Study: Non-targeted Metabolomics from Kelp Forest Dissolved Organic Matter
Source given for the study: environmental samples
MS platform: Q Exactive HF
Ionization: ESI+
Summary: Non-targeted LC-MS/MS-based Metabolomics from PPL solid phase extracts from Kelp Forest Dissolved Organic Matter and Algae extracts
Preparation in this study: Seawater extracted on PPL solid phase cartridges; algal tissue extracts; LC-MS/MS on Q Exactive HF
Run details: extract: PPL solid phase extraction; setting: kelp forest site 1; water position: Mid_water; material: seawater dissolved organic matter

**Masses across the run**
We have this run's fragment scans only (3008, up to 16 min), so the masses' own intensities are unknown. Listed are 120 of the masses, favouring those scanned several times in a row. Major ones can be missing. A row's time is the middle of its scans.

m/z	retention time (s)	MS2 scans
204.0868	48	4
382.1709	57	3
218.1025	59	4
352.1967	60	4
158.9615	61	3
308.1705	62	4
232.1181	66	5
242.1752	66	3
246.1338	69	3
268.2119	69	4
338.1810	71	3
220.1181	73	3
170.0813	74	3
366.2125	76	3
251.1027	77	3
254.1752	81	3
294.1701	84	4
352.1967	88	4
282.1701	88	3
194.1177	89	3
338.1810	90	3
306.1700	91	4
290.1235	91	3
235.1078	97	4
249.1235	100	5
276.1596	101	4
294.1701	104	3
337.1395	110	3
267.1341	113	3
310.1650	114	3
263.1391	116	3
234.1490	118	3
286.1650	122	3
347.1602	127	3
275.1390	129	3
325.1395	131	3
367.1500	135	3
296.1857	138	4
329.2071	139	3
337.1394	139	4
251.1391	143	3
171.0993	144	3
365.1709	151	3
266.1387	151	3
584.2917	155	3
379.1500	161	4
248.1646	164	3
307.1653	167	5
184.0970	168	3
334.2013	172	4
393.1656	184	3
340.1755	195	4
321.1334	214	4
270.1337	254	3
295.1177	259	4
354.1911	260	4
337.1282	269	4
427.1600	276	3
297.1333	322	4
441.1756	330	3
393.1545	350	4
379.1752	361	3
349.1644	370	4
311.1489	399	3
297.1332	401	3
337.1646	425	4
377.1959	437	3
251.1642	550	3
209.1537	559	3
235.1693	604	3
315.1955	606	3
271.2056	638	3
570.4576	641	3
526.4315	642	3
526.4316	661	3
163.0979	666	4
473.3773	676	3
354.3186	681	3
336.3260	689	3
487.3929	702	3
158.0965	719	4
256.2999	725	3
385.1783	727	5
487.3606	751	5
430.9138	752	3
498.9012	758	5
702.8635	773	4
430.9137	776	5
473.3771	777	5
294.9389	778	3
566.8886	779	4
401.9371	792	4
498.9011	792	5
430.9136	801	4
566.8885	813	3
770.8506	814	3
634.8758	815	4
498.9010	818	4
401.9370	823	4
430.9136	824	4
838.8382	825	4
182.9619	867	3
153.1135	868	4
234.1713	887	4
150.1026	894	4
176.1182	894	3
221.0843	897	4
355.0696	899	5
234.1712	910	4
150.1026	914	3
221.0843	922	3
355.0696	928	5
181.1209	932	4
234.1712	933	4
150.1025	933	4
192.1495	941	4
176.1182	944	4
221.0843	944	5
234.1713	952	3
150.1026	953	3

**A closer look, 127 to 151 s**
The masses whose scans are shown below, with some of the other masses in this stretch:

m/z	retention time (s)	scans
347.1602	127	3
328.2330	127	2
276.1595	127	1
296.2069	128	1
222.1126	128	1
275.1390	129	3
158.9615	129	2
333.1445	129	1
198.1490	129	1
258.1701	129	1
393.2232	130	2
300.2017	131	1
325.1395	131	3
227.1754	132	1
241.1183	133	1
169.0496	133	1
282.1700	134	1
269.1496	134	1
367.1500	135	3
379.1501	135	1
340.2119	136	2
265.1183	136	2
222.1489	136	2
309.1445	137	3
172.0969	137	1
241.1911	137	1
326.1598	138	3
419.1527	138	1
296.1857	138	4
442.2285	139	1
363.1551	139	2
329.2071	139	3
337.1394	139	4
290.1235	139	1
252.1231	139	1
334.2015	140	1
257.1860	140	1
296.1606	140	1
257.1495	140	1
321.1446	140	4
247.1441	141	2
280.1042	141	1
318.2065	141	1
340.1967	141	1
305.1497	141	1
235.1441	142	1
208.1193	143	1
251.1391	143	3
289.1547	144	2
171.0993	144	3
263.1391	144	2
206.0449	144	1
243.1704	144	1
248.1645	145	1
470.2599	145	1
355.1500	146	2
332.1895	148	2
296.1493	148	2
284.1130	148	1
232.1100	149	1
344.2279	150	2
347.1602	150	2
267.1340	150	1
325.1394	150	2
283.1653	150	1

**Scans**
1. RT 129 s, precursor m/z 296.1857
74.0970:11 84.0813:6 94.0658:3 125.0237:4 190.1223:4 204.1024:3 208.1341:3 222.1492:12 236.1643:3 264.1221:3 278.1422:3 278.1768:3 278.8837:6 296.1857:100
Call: Ion formula C16H26NO4+; adduct and structure open.
Fragment ions:
- 296.1857 = C16H26NO4+ (precursor)
- 236.1643 = C14H22NO2+ (C2H4O2 lost)
- 222.1492 = C13H20NO2+ (C3H6O2 lost)
- 208.1341 = C12H18NO2+ (C4H8O2 lost)
- 190.1223 = C12H16NO+
- 125.0237 = C6H5O3+
- 94.0658 = C6H8N+
- 84.0813 = C5H10N+
- 74.0970 = C4H12N+

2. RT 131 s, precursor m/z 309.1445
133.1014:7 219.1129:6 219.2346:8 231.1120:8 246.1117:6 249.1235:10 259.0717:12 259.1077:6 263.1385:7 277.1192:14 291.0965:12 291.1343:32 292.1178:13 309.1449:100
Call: Ion C15H21N2O5+, likely [M+H]+ of C15H20N2O5; structure open.
Fragment ions:
- 309.1449 = C15H21N2O5+ (precursor)
- 292.1178 = C15H18NO5+ (NH3 lost)
- 291.1343 = C15H19N2O4+ (H2O lost)
- 277.1192 = C14H17N2O4+ (CH4O lost)
- 263.1385 = C14H19N2O3+ (CH2O2 lost)
- 259.1077 = C14H15N2O3+
- 249.1235 = C13H17N2O3+ (C2H4O2 lost)
- 219.1129 = C12H15N2O2+ (C3H6O3 lost)
- 133.1014 = C10H13+

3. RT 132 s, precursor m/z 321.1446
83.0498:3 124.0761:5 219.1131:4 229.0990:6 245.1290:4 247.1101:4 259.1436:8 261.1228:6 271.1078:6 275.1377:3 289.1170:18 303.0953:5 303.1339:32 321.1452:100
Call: Ion C16H21N2O5+, likely [M+H]+ of C16H20N2O5; structure open.
Fragment ions:
- 321.1452 = C16H21N2O5+ (precursor)
- 303.1339 = C16H19N2O4+ (H2O lost)
- 271.1078 = C15H15N2O3+
- 245.1290 = C14H17N2O2+ (C2H4O3 lost)
- 219.1131 = C12H15N2O2+
- 124.0761 = C7H10NO+
- 83.0498 = C5H7O+

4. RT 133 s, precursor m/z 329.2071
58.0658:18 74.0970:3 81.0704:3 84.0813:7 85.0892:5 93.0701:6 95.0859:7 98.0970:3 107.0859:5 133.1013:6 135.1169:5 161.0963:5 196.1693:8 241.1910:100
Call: Best ion formula, uncertain: C16H29N2O5+. This ion alone may not settle the call.
Fragment ions:
- 241.1910 = C13H25N2O2+ (C3H4O3 lost)
- 196.1693 = C12H22NO+
- 161.0963 = C11H13O+
- 135.1169 = C10H15+
- 133.1013 = C10H13+
- 107.0859 = C8H11+
- 95.0859 = C7H11+
- 93.0701 = C7H9+
- 84.0813 = C5H10N+
- 58.0658 = C3H8N+

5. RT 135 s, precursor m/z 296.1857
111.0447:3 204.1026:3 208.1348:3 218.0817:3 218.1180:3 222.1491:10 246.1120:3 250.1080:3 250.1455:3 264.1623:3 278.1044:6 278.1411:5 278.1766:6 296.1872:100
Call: Ion formula C16H26NO4+; adduct and structure open. A better scan would help confirm this.

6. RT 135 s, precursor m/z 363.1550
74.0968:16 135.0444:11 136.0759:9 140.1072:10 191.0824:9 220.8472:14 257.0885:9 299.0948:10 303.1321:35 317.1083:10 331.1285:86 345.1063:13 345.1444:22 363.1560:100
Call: Best ion formula, uncertain: C18H23N2O6+.
Fragment ions:
- 363.1560 = C18H23N2O6+ (precursor)
- 345.1444 = C18H21N2O5+ (H2O lost)
- 331.1285 = C17H19N2O5+ (CH4O lost)
- 191.0824 = C10H11N2O2+
- 140.1072 = C8H14NO+
- 136.0759 = C8H10NO+
- 135.0444 = C8H7O2+
- 74.0968 = C4H12N+
Structure candidates for C18H22N2O6 [M+H]+, most likely first:
- COC(=O)CCCN1C(=O)C2Cc3cc(OC)c(OC)cc3CN2C1=O (20%)
- something else (80%)

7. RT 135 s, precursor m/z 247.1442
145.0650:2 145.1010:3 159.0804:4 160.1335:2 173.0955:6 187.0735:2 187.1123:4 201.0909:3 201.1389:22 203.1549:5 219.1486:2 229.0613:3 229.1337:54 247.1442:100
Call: Ion formula C14H19N2O2+; adduct and structure open.
Fragment ions:
- 247.1442 = C14H19N2O2+ (precursor)
- 229.1337 = C14H17N2O+ (H2O lost)
- 203.1549 = C13H19N2+ (CO2 lost)
- 201.1389 = C13H17N2+ (CH2O2 lost)
- 201.0909 = C13H13O2+ (CH6N2 lost)
- 187.1123 = C13H15O+ (CH4N2O lost)
- 173.0955 = C12H13O+ (C2H6N2O lost)
- 159.0804 = C11H11O+ (C3H8N2O lost)
- 145.1010 = C11H13+
- 145.0650 = C10H9O+

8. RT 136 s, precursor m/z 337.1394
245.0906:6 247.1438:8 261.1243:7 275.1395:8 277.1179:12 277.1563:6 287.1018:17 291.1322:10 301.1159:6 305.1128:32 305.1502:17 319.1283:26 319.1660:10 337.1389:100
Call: Ion C16H21N2O6+, likely [M+H]+ of C16H20N2O6; structure open.

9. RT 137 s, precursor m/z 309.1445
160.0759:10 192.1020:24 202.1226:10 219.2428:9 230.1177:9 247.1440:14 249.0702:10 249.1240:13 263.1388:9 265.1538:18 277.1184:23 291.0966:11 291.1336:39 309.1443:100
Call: Ion formula C15H21N2O5+; adduct and structure open.
Fragment ions:
- 309.1443 = C15H21N2O5+ (precursor)
- 291.1336 = C15H19N2O4+ (H2O lost)
- 277.1184 = C14H17N2O4+ (CH4O lost)
- 263.1388 = C14H19N2O3+ (CH2O2 lost)
- 249.1240 = C13H17N2O3+ (C2H4O2 lost)
- 247.1440 = C14H19N2O2+ (CH2O3 lost)
- 230.1177 = C14H16NO2+ (CH5NO3 lost)
- 202.1226 = C13H16NO+
- 192.1020 = C11H14NO2+
- 160.0759 = C10H10NO+

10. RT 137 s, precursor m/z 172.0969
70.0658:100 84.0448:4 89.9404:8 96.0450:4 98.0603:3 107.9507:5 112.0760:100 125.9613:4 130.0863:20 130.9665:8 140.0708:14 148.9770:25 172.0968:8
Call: Ion C8H14NO3+, likely [M+H]+ of C8H13NO3; structure open.
Fragment ions:
- 172.0968 = C8H14NO3+ (precursor)
- 140.0708 = C7H10NO2+ (CH4O lost)
- 130.0863 = C6H12NO2+ (C2H2O lost)
- 112.0760 = C6H10NO+ (C2H4O2 lost)
- 70.0658 = C4H8N+

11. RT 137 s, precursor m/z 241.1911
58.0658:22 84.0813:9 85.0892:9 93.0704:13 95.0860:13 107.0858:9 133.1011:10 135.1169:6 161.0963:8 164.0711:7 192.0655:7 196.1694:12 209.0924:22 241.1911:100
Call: Best ion formula, uncertain: C13H25N2O2+. This ion alone may not settle the call.
Fragment ions:
- 241.1911 = C13H25N2O2+ (precursor)
- 196.1694 = C12H22NO+ (CH3NO lost)
- 135.1169 = C10H15+
- 133.1011 = C10H13+
- 107.0858 = C8H11+
- 95.0860 = C7H11+
- 93.0704 = C7H9+
- 84.0813 = C5H10N+
- 58.0658 = C3H8N+

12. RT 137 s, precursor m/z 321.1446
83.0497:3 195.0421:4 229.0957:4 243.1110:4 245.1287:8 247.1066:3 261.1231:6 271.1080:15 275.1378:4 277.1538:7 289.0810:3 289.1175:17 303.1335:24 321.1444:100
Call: Ion C16H21N2O5+, likely [M+H]+ of C16H20N2O5; structure open.
Fragment ions:
- 321.1444 = C16H21N2O5+ (precursor)
- 303.1335 = C16H19N2O4+ (H2O lost)
- 271.1080 = C15H15N2O3+
- 261.1231 = C14H17N2O3+ (C2H4O2 lost)
- 245.1287 = C14H17N2O2+ (C2H4O3 lost)
- 243.1110 = C11H17NO5+•
- 229.0957 = C10H15NO5+•
- 83.0497 = C5H7O+

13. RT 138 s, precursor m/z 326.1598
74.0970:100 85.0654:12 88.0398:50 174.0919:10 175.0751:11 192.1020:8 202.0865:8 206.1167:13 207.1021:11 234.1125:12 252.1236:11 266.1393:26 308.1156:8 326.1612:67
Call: Ion C16H24NO6+, likely [M+H]+ of C16H23NO6; structure open.
Fragment ions:
- 326.1612 = C16H24NO6+ (precursor)
- 266.1393 = C14H20NO4+ (C2H4O2 lost)
- 252.1236 = C13H18NO4+ (C3H6O2 lost)
- 234.1125 = C13H16NO3+ (C3H8O3 lost)
- 207.1021 = C12H15O3+
- 192.1020 = C11H14NO2+
- 175.0751 = C11H11O2+
- 174.0919 = C11H12NO+
- 88.0398 = C3H6NO2+
- 85.0654 = C5H9O+
- 74.0970 = C4H12N+

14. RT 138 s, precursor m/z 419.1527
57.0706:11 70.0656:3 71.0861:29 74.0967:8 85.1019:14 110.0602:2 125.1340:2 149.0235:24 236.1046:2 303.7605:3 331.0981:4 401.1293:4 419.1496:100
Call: By mass alone: 110.0602 C6H8NO+, 74.0967 C4H12N+, 71.0861 C5H11+, 70.0656 C4H8N+.

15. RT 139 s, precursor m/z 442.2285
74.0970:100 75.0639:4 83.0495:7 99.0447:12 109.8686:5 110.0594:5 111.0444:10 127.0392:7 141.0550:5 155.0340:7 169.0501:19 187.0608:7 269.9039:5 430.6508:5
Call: Ranked ion formulas (unconfirmed): C18H36NO11+ 0.80. If C18H36NO11+: fragment formulas: 187.0608 C8H11O5+, 169.0501 C8H9O4+, 155.0340 C7H7O4+, 141.0550 C7H9O3+, 127.0392 C6H7O3+, 111.0444 C6H7O2+, 99.0447 C5H7O2+, 83.0495 C5H7O+.

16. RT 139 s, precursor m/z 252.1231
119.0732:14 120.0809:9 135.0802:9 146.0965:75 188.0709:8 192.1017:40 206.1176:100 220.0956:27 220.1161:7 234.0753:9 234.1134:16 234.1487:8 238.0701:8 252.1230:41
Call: Ion C13H18NO4+, likely [M+H]+ of C13H17NO4; structure open. Class: Carboxylic acids and derivatives.
Fragment ions:
- 252.1230 = C13H18NO4+ (precursor)
- 234.1134 = C13H16NO3+ (H2O lost)
- 206.1176 = C12H16NO2+ (CH2O2 lost)
- 192.1017 = C11H14NO2+ (C2H4O2 lost)
- 188.0709 = C11H10NO2+
- 146.0965 = C10H12N+
- 135.0802 = C9H11O+
- 120.0809 = C8H10N+
- 119.0732 = C8H9N+•

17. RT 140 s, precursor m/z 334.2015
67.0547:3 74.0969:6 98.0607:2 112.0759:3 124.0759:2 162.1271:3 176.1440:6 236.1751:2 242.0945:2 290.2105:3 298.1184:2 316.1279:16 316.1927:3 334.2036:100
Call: Best ion formula, uncertain: C19H28NO4+.

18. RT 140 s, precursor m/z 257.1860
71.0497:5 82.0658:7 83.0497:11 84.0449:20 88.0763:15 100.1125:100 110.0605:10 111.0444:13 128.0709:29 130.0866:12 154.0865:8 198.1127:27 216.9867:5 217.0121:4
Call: Best ion formula, uncertain: C13H25N2O3+.
Fragment ions:
- 198.1127 = C10H16NO3+ (C3H9N lost)
- 154.0865 = C8H12NO2+
- 130.0866 = C6H12NO2+
- 128.0709 = C6H10NO2+
- 111.0444 = C6H7O2+
- 110.0605 = C6H8NO+
- 100.1125 = C6H14N+
- 88.0763 = C4H10NO+
- 84.0449 = C4H6NO+
- 83.0497 = C5H7O+
- 82.0658 = C5H8N+
- 71.0497 = C4H7O+

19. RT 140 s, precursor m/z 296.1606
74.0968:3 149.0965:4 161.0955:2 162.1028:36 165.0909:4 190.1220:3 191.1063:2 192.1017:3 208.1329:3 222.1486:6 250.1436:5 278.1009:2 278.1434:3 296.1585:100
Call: By mass alone: 162.1028 C9H12N3+, 149.0965 C10H13O+, 74.0968 C4H12N+. Ranked ion formulas (unconfirmed): C14H22N3O4+ 0.45.

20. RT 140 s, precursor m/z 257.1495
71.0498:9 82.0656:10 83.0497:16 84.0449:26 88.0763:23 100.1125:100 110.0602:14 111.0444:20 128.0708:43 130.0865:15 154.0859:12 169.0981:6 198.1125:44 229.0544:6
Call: Ion formula C12H21N2O4+; adduct and structure open.
Fragment ions:
- 198.1125 = C10H16NO3+ (C2H5NO lost)
- 169.0981 = C8H13N2O2+ (C4H8O2 lost)
- 154.0859 = C8H12NO2+
- 130.0865 = C6H12NO2+
- 128.0708 = C6H10NO2+
- 111.0444 = C6H7O2+
- 110.0602 = C6H8NO+
- 100.1125 = C6H14N+
- 88.0763 = C4H10NO+
- 84.0449 = C4H6NO+
- 83.0497 = C5H7O+
- 82.0656 = C5H8N+
- 71.0498 = C4H7O+

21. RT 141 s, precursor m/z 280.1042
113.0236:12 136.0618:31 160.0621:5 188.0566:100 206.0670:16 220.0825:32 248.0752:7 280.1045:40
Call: Ion C11H14N5O4+, likely [M+H]+ of C11H13N5O4; structure open. Class: Carboxylic acids and derivatives.
Fragment ions:
- 280.1045 = C11H14N5O4+ (precursor)
- 220.0825 = C9H10N5O2+ (C2H4O2 lost)
- 206.0670 = C8H8N5O2+ (C3H6O2 lost)
- 188.0566 = C8H6N5O+ (C3H8O3 lost)
- 160.0621 = C7H6N5+
- 136.0618 = C5H6N5+
- 113.0236 = C5H5O3+
Structure candidates for C11H13N5O4 [M+H]+, most likely first:
- COC(=O)CC(Nc1ncnc2nc[nH]c12)C(=O)OC (in silico) (17%)
- something else (83%)

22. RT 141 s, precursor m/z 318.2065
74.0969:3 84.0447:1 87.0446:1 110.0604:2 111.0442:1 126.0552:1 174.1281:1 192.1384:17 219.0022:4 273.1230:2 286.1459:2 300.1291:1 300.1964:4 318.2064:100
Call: Ion formula C19H28NO3+; adduct and structure open.
Fragment ions:
- 318.2064 = C19H28NO3+ (precursor)
- 300.1964 = C19H26NO2+ (H2O lost)
- 192.1384 = C12H18NO+
- 174.1281 = C12H16N+
- 126.0552 = C6H8NO2+
- 111.0442 = C6H7O2+
- 110.0604 = C6H8NO+
- 87.0446 = C4H7O2+
- 84.0447 = C4H6NO+
- 74.0969 = C4H12N+

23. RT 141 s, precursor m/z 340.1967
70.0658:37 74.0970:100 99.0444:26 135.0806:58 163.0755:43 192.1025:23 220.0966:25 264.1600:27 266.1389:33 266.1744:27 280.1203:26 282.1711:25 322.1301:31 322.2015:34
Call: By mass alone: 135.0806 C9H11O+, 99.0444 C5H7O2+, 74.0970 C4H12N+. Ranked ion formulas (unconfirmed): C14H30NO8+ 0.39.

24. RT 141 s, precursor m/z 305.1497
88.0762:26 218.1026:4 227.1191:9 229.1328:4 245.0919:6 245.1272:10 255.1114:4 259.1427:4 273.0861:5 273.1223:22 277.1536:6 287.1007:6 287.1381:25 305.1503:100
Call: Ion C16H21N2O4+, likely [M+H]+ of C16H20N2O4; structure open.

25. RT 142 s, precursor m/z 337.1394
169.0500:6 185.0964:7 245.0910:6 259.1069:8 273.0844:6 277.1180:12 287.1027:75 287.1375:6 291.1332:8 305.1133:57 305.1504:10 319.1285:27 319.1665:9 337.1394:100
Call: Ion formula C16H21N2O6+; adduct and structure open.
Fragment ions:
- 337.1394 = C16H21N2O6+ (precursor)
- 319.1285 = C16H19N2O5+ (H2O lost)
- 305.1133 = C15H17N2O5+ (CH4O lost)
- 287.1027 = C15H15N2O4+
- 277.1180 = C14H17N2O4+ (C2H4O2 lost)
- 185.0964 = C13H13O+
- 169.0500 = C8H9O4+

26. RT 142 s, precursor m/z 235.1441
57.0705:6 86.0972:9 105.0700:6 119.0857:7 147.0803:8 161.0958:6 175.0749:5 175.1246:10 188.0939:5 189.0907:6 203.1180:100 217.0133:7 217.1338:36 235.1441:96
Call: Ion formula C13H19N2O2+; adduct and structure open.
Fragment ions:
- 235.1441 = C13H19N2O2+ (precursor)
- 217.1338 = C13H17N2O+ (H2O lost)
- 203.1180 = C12H15N2O+ (CH4O lost)
- 189.0907 = C12H13O2+ (CH6N2 lost)
- 175.0749 = C11H11O2+ (C2H8N2 lost)
- 161.0958 = C11H13O+ (C2H6N2O lost)
- 147.0803 = C10H11O+ (C3H8N2O lost)
- 119.0857 = C9H11+
- 105.0700 = C8H9+
- 86.0972 = C5H12N+
- 57.0705 = C4H9+

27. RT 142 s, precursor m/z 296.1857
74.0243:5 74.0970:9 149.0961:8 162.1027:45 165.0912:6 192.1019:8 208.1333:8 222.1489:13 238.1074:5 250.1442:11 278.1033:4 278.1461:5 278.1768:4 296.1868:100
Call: Best ion formula, uncertain: C16H26NO4+.
Fragment ions:
- 296.1868 = C16H26NO4+ (precursor)
- 250.1442 = C14H20NO3+ (C2H6O lost)
- 238.1074 = C12H16NO4+ (C4H10 lost)
- 222.1489 = C13H20NO2+ (C3H6O2 lost)
- 208.1333 = C12H18NO2+ (C4H8O2 lost)
- 192.1019 = C11H14NO2+
- 165.0912 = C10H13O2+
- 149.0961 = C10H13O+
- 74.0970 = C4H12N+
- 74.0243 = C2H4NO2+

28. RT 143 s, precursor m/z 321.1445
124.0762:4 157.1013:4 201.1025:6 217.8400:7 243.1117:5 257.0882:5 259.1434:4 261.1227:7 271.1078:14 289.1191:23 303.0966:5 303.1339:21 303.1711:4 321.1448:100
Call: Ion formula C16H21N2O5+; adduct and structure open.
Fragment ions:
- 321.1448 = C16H21N2O5+ (precursor)
- 303.1339 = C16H19N2O4+ (H2O lost)
- 289.1191 = C15H17N2O4+ (CH4O lost)
- 271.1078 = C15H15N2O3+
- 201.1025 = C12H13N2O+
- 157.1013 = C12H13+
- 124.0762 = C7H10NO+

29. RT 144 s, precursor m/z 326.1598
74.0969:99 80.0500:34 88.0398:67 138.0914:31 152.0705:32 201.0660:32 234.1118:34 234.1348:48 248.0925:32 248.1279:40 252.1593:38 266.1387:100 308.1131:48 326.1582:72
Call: Ion C16H24NO6+, likely [M+H]+ of C16H23NO6; structure open. Class: Carboxylic acids and derivatives.
Fragment ions:
- 326.1582 = C16H24NO6+ (precursor)
- 266.1387 = C14H20NO4+ (C2H4O2 lost)
- 252.1593 = C14H22NO3+ (C2H2O3 lost)
- 248.1279 = C14H18NO3+ (C2H6O3 lost)
- 248.0925 = C13H14NO4+
- 234.1348 = C10H20NO5+ (C6H4O lost)
- 152.0705 = C8H10NO2+
- 138.0914 = C8H12NO+
- 88.0398 = C3H6NO2+
- 80.0500 = C5H6N+
- 74.0969 = C4H12N+

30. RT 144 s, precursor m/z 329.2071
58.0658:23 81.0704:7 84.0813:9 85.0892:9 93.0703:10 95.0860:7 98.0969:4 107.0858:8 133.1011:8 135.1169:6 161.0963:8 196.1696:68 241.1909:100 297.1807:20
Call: Best ion formula, uncertain: C16H29N2O5+. This ion alone may not settle the call.
Fragment ions:
- 297.1807 = C15H25N2O4+ (CH4O lost)
- 241.1909 = C13H25N2O2+ (C3H4O3 lost)
- 196.1696 = C12H22NO+
- 161.0963 = C11H13O+
- 135.1169 = C10H15+
- 133.1011 = C10H13+
- 107.0858 = C8H11+
- 98.0969 = C6H12N+
- 95.0860 = C7H11+
- 93.0703 = C7H9+
- 84.0813 = C5H10N+
- 81.0704 = C6H9+
- 58.0658 = C3H8N+

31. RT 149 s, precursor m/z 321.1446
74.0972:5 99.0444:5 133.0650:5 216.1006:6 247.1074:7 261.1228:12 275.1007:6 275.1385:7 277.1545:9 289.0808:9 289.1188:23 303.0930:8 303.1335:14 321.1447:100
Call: Ion formula C16H21N2O5+; adduct and structure open.
Fragment ions:
- 321.1447 = C16H21N2O5+ (precursor)
- 289.1188 = C15H17N2O4+ (CH4O lost)
- 277.1545 = C15H21N2O3+ (CO2 lost)
- 247.1074 = C13H15N2O3+ (C3H6O2 lost)
- 133.0650 = C9H9O+
- 99.0444 = C5H7O2+
- 74.0972 = C4H12N+

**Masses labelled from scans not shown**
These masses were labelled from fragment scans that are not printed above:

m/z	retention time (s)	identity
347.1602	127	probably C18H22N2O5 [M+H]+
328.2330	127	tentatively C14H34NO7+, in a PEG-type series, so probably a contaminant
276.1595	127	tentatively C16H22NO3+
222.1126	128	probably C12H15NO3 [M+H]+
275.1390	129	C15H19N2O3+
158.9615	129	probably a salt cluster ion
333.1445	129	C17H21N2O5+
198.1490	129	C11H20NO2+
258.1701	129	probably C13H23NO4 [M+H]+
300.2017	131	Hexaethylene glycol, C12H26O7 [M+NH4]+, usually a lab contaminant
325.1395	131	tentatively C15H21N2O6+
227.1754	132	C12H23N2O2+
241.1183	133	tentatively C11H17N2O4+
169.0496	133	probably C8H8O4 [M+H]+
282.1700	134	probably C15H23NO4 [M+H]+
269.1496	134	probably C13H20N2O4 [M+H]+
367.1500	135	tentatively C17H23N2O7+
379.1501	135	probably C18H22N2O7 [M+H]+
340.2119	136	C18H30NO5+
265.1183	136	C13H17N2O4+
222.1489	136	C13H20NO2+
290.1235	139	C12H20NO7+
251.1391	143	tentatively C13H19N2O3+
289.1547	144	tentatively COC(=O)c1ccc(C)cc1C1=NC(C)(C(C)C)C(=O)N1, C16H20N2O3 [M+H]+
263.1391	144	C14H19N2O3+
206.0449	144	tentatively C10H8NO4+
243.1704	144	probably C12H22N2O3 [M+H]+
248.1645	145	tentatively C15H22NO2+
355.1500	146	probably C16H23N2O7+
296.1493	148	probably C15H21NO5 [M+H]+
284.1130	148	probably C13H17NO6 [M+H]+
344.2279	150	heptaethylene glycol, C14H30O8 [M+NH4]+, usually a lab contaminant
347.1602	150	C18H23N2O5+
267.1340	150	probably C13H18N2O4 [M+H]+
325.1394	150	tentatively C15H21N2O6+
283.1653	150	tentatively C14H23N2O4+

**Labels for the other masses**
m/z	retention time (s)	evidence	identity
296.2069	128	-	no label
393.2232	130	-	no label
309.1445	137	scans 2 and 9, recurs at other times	probably C15H20N2O5 [M+H]+ (perhaps background, or a peak's tail)
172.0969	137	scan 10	probably C8H13NO3 [M+H]+
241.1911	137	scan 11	tentatively C13H25N2O2+
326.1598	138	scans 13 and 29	probably C16H23NO6 [M+H]+
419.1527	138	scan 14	no label
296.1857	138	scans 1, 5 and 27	C16H26NO4+
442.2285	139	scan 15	no label
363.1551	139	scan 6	tentatively C18H23N2O6+
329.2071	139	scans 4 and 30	tentatively C16H29N2O5+
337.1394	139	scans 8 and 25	probably C16H20N2O6 [M+H]+
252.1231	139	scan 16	probably C13H17NO4 [M+H]+
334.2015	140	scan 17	tentatively C19H28NO4+
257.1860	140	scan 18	tentatively C13H25N2O3+
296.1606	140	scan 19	no label
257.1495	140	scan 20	C12H21N2O4+
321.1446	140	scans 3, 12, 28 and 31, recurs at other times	probably C16H20N2O5 [M+H]+ (perhaps background, or a peak's tail)
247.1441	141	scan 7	C14H19N2O2+
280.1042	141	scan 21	probably C11H13N5O4 [M+H]+
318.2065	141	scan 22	C19H28NO3+
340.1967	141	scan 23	no label
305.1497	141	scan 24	probably C16H20N2O4 [M+H]+
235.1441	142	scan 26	C13H19N2O2+
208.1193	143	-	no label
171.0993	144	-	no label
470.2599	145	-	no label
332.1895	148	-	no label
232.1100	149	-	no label